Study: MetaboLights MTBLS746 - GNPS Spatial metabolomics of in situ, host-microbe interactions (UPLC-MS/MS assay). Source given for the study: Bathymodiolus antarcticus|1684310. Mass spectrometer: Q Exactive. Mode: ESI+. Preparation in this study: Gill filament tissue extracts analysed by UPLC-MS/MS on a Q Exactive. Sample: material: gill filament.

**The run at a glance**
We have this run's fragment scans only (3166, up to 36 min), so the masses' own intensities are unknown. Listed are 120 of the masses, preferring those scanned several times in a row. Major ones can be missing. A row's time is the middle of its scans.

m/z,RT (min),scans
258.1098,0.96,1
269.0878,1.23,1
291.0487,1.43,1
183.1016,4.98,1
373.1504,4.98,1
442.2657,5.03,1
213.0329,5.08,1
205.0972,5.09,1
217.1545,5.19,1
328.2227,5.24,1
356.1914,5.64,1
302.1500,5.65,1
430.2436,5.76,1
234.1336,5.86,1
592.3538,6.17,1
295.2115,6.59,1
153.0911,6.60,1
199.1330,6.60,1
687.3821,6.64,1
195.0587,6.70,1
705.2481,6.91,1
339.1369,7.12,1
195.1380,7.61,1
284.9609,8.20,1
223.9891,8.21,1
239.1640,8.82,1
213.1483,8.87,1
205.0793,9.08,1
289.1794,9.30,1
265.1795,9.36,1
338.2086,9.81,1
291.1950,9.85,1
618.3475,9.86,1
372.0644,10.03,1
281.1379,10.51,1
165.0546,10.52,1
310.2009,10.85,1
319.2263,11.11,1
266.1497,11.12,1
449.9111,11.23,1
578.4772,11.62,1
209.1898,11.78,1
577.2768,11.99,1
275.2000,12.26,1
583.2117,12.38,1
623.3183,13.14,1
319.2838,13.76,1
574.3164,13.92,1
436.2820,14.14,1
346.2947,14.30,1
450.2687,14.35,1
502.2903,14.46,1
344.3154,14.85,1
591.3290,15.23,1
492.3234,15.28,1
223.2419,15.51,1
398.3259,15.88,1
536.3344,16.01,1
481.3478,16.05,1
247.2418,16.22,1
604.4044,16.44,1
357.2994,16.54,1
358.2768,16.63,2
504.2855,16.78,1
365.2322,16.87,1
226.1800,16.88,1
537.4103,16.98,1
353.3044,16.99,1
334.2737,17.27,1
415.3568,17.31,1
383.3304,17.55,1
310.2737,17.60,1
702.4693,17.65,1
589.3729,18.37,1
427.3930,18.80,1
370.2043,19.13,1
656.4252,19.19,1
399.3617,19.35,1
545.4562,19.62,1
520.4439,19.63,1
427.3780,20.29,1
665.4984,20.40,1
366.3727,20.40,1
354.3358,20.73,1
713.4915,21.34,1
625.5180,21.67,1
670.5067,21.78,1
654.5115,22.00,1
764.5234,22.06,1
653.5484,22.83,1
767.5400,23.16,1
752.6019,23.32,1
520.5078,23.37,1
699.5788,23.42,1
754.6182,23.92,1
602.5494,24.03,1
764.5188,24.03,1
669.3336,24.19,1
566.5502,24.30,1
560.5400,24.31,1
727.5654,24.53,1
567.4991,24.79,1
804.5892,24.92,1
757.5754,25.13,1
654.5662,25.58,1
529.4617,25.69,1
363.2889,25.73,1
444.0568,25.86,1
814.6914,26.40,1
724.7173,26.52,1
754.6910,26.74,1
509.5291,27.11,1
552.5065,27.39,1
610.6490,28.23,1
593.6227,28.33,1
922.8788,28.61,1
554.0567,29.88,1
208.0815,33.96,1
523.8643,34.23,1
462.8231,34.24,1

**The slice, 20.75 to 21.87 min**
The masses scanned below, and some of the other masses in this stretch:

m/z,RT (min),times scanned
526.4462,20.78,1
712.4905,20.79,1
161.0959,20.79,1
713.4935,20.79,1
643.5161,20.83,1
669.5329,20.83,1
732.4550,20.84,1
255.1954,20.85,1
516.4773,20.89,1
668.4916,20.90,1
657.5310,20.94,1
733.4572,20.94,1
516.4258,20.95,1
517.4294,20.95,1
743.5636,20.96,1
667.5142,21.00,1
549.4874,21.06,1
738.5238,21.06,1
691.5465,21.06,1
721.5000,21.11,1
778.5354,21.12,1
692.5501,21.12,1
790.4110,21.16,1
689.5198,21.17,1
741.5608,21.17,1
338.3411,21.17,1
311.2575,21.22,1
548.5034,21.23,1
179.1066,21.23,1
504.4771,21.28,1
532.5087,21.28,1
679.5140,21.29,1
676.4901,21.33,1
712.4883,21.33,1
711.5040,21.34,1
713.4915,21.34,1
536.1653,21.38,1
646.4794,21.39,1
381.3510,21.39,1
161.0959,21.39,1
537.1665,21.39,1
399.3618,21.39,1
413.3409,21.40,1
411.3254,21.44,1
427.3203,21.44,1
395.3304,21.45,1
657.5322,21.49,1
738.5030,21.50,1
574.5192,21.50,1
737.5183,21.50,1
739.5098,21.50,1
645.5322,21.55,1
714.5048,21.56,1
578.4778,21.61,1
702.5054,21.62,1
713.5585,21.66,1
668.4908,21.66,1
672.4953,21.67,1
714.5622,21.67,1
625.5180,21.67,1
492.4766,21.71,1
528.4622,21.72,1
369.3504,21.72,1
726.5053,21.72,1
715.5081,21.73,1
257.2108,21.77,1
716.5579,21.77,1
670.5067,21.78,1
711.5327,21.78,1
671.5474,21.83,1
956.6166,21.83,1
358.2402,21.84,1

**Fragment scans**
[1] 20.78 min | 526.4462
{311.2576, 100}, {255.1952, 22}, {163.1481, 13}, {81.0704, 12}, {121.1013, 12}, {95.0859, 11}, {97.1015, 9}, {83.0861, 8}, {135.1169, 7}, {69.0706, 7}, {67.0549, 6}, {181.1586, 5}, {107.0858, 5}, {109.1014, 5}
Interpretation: diacylglycerol; DG 12:1_16:1; C31H56O5; [M+NH4]+. Chain lengths come from the fragments; sn-positions and double-bond positions are open.
Peak assignments:
67.0549 = C5H7+
69.0706 = C5H9+
81.0704 = C6H9+
83.0861 = C6H11+
95.0859 = C7H11+
97.1015 = C7H13+
107.0858 = C8H11+
109.1014 = C8H13+
121.1013 = C9H13+
135.1169 = C10H15+
163.1481 = C12H19+
181.1586 = C12H21O+
255.1952 = C15H27O3+

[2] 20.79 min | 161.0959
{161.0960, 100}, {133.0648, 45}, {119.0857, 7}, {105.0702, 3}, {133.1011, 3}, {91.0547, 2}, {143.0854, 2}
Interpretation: The ion is C11H13O+. Confidence 1.00.
Peak assignments:
91.0547 = C7H7+
105.0702 = C8H9+
119.0857 = C9H11+
133.0648 = C9H9O+
133.1011 = C10H13+
161.0960 = C11H13O+ (precursor)

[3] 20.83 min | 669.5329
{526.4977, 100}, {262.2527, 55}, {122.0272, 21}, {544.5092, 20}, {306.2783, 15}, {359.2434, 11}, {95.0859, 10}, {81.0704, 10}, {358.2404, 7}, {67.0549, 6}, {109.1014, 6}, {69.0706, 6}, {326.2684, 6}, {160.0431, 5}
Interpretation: By mass alone: 109.1014 C8H13+, 95.0859 C7H11+, 81.0704 C6H9+.

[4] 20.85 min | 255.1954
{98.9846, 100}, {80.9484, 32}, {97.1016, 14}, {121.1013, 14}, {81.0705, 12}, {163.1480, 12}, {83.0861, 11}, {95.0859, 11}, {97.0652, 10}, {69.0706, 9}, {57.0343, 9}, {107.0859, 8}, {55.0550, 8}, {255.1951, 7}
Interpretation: The ion is C15H27O3+. Some main peaks are unassigned, so the spectrum may be mixed.

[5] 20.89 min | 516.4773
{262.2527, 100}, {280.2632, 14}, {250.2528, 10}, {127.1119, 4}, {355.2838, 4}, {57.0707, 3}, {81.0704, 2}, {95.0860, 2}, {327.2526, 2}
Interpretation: A weak lead: Cer 34:3;O2, C34H63NO3, [M+H-H2O]+. Confidence 0.57.
Peak assignments:
127.1119 = C8H15O+
250.2528 = C17H32N+
262.2527 = C18H32N+
280.2632 = C18H34NO+

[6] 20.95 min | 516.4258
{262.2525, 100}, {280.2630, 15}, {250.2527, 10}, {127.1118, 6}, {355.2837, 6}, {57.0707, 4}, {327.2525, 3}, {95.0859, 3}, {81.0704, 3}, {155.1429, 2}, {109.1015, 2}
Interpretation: Tentative composition C29H58NO6+. Confidence 0.62.
Peak assignments:
57.0707 = C4H9+
127.1118 = C8H15O+
250.2527 = C17H32N+
262.2525 = C18H32N+

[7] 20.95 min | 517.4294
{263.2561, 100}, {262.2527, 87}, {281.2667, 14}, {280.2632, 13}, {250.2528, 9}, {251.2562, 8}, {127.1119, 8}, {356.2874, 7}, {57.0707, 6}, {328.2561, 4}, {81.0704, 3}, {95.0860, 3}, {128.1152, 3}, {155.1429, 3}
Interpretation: Tentative composition C29H58NO6+. The selected precursor is its M+1 isotope peak.

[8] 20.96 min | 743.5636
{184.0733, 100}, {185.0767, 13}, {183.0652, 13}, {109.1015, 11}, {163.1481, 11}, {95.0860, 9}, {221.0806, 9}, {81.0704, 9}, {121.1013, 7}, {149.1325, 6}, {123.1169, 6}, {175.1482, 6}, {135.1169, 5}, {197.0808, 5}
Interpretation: By mass alone: 163.1481 C12H19+, 149.1325 C11H17+, 135.1169 C10H15+, 123.1169 C9H15+, 121.1013 C9H13+, 109.1015 C8H13+, 95.0860 C7H11+, 81.0704 C6H9+.

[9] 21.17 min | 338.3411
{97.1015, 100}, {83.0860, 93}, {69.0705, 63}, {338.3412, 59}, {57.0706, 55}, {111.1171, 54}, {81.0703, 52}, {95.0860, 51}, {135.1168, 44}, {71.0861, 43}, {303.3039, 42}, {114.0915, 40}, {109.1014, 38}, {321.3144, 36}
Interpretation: Ion C22H44NO+, likely [M+H]+ of C22H43NO; structure open. Confidence 0.95. Likely class: Fatty Acyls.
Peak assignments:
57.0706 = C4H9+
69.0705 = C5H9+
71.0861 = C5H11+
81.0703 = C6H9+
83.0860 = C6H11+
95.0860 = C7H11+
97.1015 = C7H13+
109.1014 = C8H13+
111.1171 = C8H15+
114.0915 = C6H12NO+
135.1168 = C10H15+
338.3412 = C22H44NO+ (precursor)

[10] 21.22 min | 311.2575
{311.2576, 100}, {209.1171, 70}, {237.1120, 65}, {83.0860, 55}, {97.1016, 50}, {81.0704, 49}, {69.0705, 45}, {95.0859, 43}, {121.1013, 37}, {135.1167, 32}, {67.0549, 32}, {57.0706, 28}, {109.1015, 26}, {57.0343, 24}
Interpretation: The ion is C19H35O3+. Confidence 1.00.
Peak assignments:
57.0343 = C3H5O+
57.0706 = C4H9+
67.0549 = C5H7+
69.0705 = C5H9+
81.0704 = C6H9+
83.0860 = C6H11+
95.0859 = C7H11+
97.1016 = C7H13+
109.1015 = C8H13+
121.1013 = C9H13+
135.1167 = C10H15+
311.2576 = C19H35O3+ (precursor)

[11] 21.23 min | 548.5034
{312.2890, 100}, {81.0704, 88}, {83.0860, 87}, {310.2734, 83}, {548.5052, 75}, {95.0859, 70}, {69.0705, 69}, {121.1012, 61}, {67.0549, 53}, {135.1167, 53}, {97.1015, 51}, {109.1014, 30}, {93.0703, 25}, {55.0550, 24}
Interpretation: Tentative composition C35H66NO3+. Confidence 0.63.
Peak assignments:
55.0550 = C4H7+
67.0549 = C5H7+
69.0705 = C5H9+
81.0704 = C6H9+
83.0860 = C6H11+
93.0703 = C7H9+
95.0859 = C7H11+
97.1015 = C7H13+
109.1014 = C8H13+
121.1012 = C9H13+
135.1167 = C10H15+
548.5052 = C35H66NO3+ (precursor)
Chance of each structure for C35H62O3 [M+NH4]+:
Epoxymurin-A, CCCCCCCCCCCCC=CCCC1OC1CCCCCCCCCCCCC1=CC(C)OC1=O (0.22)
not listed (0.78)

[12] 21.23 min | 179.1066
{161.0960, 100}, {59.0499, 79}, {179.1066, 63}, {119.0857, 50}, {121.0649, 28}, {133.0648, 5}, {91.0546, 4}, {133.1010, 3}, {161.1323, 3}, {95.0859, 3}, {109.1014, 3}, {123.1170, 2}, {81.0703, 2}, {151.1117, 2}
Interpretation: Ion C11H15O2+, likely [M+H]+ of C11H14O2; structure open. Confidence 0.96. Likely class: Organooxygen compounds.
Peak assignments:
59.0499 = C3H7O+
91.0546 = C7H7+
119.0857 = C9H11+
121.0649 = C8H9O+
133.0648 = C9H9O+
161.0960 = C11H13O+
179.1066 = C11H15O2+ (precursor)
Chance of each structure for C11H14O2 [M+H]+:
1-[4-(2-hydroxypropan-2-yl)phenyl]ethanone, CC(=O)c1ccc(C(C)(C)O)cc1 (0.31)
1-[3-(2-hydroxypropan-2-yl)phenyl]ethanone, CC(=O)c1cccc(C(C)(C)O)c1 (0.08)
not listed (0.61)

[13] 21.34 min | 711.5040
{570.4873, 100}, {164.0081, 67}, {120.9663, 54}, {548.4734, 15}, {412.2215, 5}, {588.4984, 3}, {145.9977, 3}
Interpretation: A weak lead: PE-Cer 35:2;O3, C37H73N2O7P, [M+Na]+. Confidence 0.56.
Peak assignments:
164.0081 = C2H8NNaO4P+
570.4873 = C35H65NNaO3+

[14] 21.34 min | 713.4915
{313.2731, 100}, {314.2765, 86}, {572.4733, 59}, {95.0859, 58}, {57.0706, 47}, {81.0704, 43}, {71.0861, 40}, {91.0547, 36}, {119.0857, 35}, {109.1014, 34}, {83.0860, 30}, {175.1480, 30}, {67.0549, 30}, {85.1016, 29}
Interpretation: Tentative composition C39H71NO8P+. The selected precursor is its M+1 isotope peak. Confidence 0.63.

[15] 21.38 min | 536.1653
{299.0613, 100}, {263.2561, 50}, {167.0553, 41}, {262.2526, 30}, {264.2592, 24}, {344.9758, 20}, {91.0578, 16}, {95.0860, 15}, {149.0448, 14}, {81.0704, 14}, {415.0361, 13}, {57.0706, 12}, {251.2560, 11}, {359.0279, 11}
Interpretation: Likely siloxane background ion. This scan alone may not settle the call. Confidence 0.93.

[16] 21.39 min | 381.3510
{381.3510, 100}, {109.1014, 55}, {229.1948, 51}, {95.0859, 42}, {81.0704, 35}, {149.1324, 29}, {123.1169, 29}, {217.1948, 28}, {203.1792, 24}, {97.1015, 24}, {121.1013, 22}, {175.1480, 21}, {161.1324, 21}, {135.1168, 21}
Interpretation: The ion is C28H45+. Confidence 0.98. Likely class: Steroids and steroid derivatives.
Peak assignments:
81.0704 = C6H9+
95.0859 = C7H11+
97.1015 = C7H13+
109.1014 = C8H13+
121.1013 = C9H13+
123.1169 = C9H15+
135.1168 = C10H15+
149.1324 = C11H17+
161.1324 = C12H17+
175.1480 = C13H19+
203.1792 = C15H23+
217.1948 = C16H25+
229.1948 = C17H25+
381.3510 = C28H45+ (precursor)

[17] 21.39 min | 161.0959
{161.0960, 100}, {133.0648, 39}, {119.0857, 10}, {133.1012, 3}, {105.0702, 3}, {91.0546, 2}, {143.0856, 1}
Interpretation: The ion is C11H13O+. Confidence 1.00.
Peak assignments:
91.0546 = C7H7+
105.0702 = C8H9+
119.0857 = C9H11+
133.0648 = C9H9O+
133.1012 = C10H13+
161.0960 = C11H13O+ (precursor)

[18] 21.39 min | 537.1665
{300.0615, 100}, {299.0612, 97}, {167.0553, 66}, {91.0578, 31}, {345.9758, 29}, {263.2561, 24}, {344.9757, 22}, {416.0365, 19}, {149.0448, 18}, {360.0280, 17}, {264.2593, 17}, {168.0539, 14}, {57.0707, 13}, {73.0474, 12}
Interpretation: Likely siloxane background ion. Confidence 0.95.

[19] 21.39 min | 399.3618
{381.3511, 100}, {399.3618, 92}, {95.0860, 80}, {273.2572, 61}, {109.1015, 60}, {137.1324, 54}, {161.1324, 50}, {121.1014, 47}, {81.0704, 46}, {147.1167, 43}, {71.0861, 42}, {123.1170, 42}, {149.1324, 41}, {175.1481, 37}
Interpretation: The ion is C28H47O+. Confidence 1.00.
Peak assignments:
71.0861 = C5H11+
81.0704 = C6H9+
95.0860 = C7H11+
109.1015 = C8H13+
121.1014 = C9H13+
123.1170 = C9H15+
137.1324 = C10H17+
147.1167 = C11H15+
149.1324 = C11H17+
161.1324 = C12H17+
175.1481 = C13H19+
399.3618 = C28H47O+ (precursor)

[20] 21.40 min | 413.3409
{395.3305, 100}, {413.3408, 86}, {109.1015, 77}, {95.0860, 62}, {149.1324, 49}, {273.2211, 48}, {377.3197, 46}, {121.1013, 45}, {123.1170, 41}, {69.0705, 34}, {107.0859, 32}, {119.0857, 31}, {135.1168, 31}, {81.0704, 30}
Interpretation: Ion C28H45O2+, likely [M+H]+ of C28H44O2; structure open. Confidence 0.85.
Peak assignments:
69.0705 = C5H9+
81.0704 = C6H9+
95.0860 = C7H11+
107.0859 = C8H11+
109.1015 = C8H13+
119.0857 = C9H11+
121.1013 = C9H13+
123.1170 = C9H15+
135.1168 = C10H15+
149.1324 = C11H17+
273.2211 = C19H29O+
395.3305 = C28H43O+
413.3408 = C28H45O2+ (precursor)
Chance of each structure for C28H44O2 [M+H]+:
1alpha-hydroxyvitamin D2, C=C1C(=CC=C2CCCC3(C)C2CCC3C(C)C=CC(C)C(C)C)CC(O)CC1O (0.09)
25-hydroxyvitamin D2, C=C1CCC(O)CC1=CC=C1CCCC2(C)C1CCC2C(C)C=CC(C)C(C)(C)O (0.08)
CC1C(O)CCC2(C)C1CCC1(C)C3CCC4(C)CCC(C)(C)CC4C3=CC(=O)C12 (0.05)
C=C1CC(=C)C(O)CC1=CC=C1CCCC2(C)C1CCC2C(C)CCCC(C)(C)O (0.04)
not listed (0.74)

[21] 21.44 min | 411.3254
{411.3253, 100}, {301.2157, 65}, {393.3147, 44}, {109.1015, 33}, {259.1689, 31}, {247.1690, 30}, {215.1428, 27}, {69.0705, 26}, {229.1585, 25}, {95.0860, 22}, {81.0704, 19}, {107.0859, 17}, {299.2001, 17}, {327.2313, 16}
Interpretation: The ion is C28H43O2+. Confidence 0.99.
Peak assignments:
69.0705 = C5H9+
81.0704 = C6H9+
95.0860 = C7H11+
107.0859 = C8H11+
109.1015 = C8H13+
215.1428 = C15H19O+
229.1585 = C16H21O+
247.1690 = C16H23O2+
259.1689 = C17H23O2+
411.3253 = C28H43O2+ (precursor)

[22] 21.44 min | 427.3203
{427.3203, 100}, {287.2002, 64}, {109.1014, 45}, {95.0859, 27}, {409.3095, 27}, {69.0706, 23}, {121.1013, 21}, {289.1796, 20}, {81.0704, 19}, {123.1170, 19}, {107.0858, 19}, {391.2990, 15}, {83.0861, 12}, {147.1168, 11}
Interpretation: The ion is C28H43O3+. Confidence 1.00.
Peak assignments:
69.0706 = C5H9+
81.0704 = C6H9+
83.0861 = C6H11+
95.0859 = C7H11+
107.0858 = C8H11+
109.1014 = C8H13+
121.1013 = C9H13+
123.1170 = C9H15+
147.1168 = C11H15+
289.1796 = C18H25O3+
427.3203 = C28H43O3+ (precursor)

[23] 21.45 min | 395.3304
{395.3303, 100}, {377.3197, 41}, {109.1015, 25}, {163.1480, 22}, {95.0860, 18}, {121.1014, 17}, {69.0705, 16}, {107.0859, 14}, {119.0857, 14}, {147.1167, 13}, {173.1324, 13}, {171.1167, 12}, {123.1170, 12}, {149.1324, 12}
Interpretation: Appears at about the same time as scan 20, and together they fit one molecule, C28H44O2, as [M+H]+ there and [M+H-H2O]+ here. So this ion is probably C28H43O+.
Peak assignments:
69.0705 = C5H9+
95.0860 = C7H11+
107.0859 = C8H11+
109.1015 = C8H13+
119.0857 = C9H11+
121.1014 = C9H13+
123.1170 = C9H15+
147.1167 = C11H15+
149.1324 = C11H17+
163.1480 = C12H19+
171.1167 = C13H15+
173.1324 = C13H17+
395.3303 = C28H43O+ (precursor)

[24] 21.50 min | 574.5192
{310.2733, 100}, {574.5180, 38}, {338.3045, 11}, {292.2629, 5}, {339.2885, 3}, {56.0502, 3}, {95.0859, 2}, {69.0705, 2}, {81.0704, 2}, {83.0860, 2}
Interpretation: Tentative composition C37H68NO3+. The call may need more than this one scan.

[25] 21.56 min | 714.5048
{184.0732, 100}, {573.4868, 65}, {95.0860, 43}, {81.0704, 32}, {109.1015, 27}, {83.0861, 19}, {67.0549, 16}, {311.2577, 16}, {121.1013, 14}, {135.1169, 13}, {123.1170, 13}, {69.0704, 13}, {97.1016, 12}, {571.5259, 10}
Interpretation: The ion is C39H73NO8P+. Confidence 1.00.
Peak assignments:
67.0549 = C5H7+
69.0704 = C5H9+
81.0704 = C6H9+
83.0861 = C6H11+
95.0860 = C7H11+
97.1016 = C7H13+
109.1015 = C8H13+
121.1013 = C9H13+
123.1170 = C9H15+
135.1169 = C10H15+
184.0732 = C5H15NO4P+

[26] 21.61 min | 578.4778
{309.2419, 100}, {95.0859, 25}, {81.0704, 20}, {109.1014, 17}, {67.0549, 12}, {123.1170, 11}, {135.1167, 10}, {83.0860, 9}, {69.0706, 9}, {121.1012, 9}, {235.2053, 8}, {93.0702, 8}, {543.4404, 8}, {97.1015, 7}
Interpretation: Fragments are those of a diacylglycerol. Mass fits DG 16:2_16:2, C35H60O5, as [M+NH4]+. Double-bond positions are not determined.
Peak assignments:
67.0549 = C5H7+
69.0706 = C5H9+
81.0704 = C6H9+
83.0860 = C6H11+
93.0702 = C7H9+
95.0859 = C7H11+
97.1015 = C7H13+
109.1014 = C8H13+
121.1012 = C9H13+
123.1170 = C9H15+
135.1167 = C10H15+
235.2053 = C16H27O+
543.4404 = C35H59O4+

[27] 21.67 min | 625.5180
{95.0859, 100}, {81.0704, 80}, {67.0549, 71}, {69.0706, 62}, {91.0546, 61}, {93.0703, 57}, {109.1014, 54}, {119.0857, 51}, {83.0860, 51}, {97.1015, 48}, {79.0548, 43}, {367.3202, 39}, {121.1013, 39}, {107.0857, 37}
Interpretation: Ion C41H69O4+, likely [M+H-H2O]+ of C41H70O5; structure open. Confidence 0.89. Likely class: Glycerolipids.
Peak assignments:
67.0549 = C5H7+
69.0706 = C5H9+
79.0548 = C6H7+
81.0704 = C6H9+
83.0860 = C6H11+
91.0546 = C7H7+
93.0703 = C7H9+
95.0859 = C7H11+
97.1015 = C7H13+
107.0857 = C8H11+
109.1014 = C8H13+
119.0857 = C9H11+
121.1013 = C9H13+

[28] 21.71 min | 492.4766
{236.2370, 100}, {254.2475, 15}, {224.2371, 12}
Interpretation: A weak lead: Cer 32:1;O2, C32H63NO3, [M+H-H2O]+. Confidence 0.67.
Peak assignments:
224.2371 = C15H30N+
236.2370 = C16H30N+
254.2475 = C16H32NO+

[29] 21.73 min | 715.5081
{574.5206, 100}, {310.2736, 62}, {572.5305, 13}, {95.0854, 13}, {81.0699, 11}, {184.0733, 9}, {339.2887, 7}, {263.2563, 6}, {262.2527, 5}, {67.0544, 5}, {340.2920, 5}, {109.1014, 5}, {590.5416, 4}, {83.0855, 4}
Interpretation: By mass alone: 95.0854 C7H11+, 81.0699 C6H9+, 67.0544 C5H7+.

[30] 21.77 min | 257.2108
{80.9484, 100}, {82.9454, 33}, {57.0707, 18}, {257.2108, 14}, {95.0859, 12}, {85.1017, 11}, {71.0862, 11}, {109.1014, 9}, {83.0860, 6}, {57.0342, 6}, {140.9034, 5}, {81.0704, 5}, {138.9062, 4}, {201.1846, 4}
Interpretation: Tentative composition C15H29O3+. The call may need more than this one scan. Some main peaks are unassigned, so the spectrum may be mixed.

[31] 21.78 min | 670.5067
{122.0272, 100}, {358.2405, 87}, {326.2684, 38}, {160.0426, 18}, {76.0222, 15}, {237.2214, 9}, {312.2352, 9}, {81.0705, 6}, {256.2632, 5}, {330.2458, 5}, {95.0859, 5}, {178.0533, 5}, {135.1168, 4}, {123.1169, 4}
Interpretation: By mass alone: 95.0859 C7H11+, 81.0705 C6H9+.

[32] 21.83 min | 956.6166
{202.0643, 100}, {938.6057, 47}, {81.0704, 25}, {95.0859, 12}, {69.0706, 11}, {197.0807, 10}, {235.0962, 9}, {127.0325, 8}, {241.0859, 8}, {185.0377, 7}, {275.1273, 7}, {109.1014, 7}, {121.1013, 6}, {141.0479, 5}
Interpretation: By mass alone: 121.1013 C9H13+, 109.1014 C8H13+, 95.0859 C7H11+, 81.0704 C6H9+.

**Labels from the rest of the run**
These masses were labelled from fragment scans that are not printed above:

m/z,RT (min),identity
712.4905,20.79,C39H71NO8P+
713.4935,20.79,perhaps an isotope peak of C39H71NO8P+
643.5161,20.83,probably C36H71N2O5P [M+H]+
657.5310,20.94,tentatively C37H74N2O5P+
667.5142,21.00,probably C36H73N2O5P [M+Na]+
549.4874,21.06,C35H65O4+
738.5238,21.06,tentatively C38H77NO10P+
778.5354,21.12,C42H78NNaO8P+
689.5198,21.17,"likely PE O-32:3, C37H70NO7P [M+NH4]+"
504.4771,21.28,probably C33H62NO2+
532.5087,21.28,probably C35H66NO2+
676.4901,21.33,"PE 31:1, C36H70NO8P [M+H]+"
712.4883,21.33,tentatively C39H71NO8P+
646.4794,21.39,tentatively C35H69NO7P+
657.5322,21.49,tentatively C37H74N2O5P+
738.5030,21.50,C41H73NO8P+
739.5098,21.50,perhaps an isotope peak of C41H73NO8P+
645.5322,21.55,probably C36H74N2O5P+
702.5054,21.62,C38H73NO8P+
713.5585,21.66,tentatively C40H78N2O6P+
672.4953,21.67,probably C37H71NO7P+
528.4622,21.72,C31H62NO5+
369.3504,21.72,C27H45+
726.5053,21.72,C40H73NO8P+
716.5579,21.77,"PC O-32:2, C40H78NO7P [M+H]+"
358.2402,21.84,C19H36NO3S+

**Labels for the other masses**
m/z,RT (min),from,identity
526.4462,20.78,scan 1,"DG 12:1_16:1, C31H56O5 [M+NH4]+"
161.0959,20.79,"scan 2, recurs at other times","C11H13O+ (perhaps background, or a peak's tail)"
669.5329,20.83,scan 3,unknown
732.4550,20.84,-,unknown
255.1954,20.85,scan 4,probably C15H27O3+ (the spectrum may be mixed)
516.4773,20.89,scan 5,"tentatively Cer 34:3;O2, C34H63NO3 [M+H-H2O]+"
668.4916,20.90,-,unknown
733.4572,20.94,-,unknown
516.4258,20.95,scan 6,tentatively C29H58NO6+
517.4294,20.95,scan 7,perhaps an isotope peak of C29H58NO6+
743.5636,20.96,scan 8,unknown
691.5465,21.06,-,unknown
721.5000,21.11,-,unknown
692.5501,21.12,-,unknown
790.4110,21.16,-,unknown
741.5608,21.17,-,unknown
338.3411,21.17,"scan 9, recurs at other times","probably C22H43NO [M+H]+ (perhaps background, or a peak's tail)"
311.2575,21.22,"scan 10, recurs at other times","C19H35O3+ (perhaps background, or a peak's tail)"
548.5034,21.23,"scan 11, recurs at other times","tentatively C35H66NO3+ (perhaps background, or a peak's tail)"
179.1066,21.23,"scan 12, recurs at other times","probably C11H14O2 [M+H]+ (perhaps background, or a peak's tail)"
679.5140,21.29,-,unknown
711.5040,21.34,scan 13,"tentatively PE-Cer 35:2;O3, C37H73N2O7P [M+Na]+"
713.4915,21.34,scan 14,perhaps an isotope peak of C39H71NO8P+
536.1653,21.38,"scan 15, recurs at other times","probably a siloxane background ion (perhaps background, or a peak's tail)"
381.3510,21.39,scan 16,C28H45+
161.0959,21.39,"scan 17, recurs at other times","C11H13O+ (perhaps background, or a peak's tail)"
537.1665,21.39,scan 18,probably a siloxane background ion
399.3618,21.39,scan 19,C28H47O+
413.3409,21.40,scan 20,probably C28H44O2 [M+H]+
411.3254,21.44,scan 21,C28H43O2+
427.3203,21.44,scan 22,C28H43O3+
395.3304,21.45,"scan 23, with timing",probably [M+H-H2O]+ of the molecule that gives 413.3409 (C28H44O2)
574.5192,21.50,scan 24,tentatively C37H68NO3+
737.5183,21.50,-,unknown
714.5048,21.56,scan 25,C39H73NO8P+
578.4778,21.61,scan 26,"DG 16:2_16:2, C35H60O5 [M+NH4]+"
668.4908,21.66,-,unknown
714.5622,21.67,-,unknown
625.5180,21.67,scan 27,probably C41H70O5 [M+H-H2O]+
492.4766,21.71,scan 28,"tentatively Cer 32:1;O2, C32H63NO3 [M+H-H2O]+"
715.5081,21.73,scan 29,unknown
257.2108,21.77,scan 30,tentatively C15H29O3+ (the spectrum may be mixed)
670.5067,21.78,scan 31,unknown
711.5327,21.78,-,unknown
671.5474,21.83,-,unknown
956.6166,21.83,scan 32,unknown

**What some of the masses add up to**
- At 21.40 min, 2 masses probably come from one molecule, C28H44O2: 413.3409 [M+H]+ and 395.3304 [M+H-H2O]+.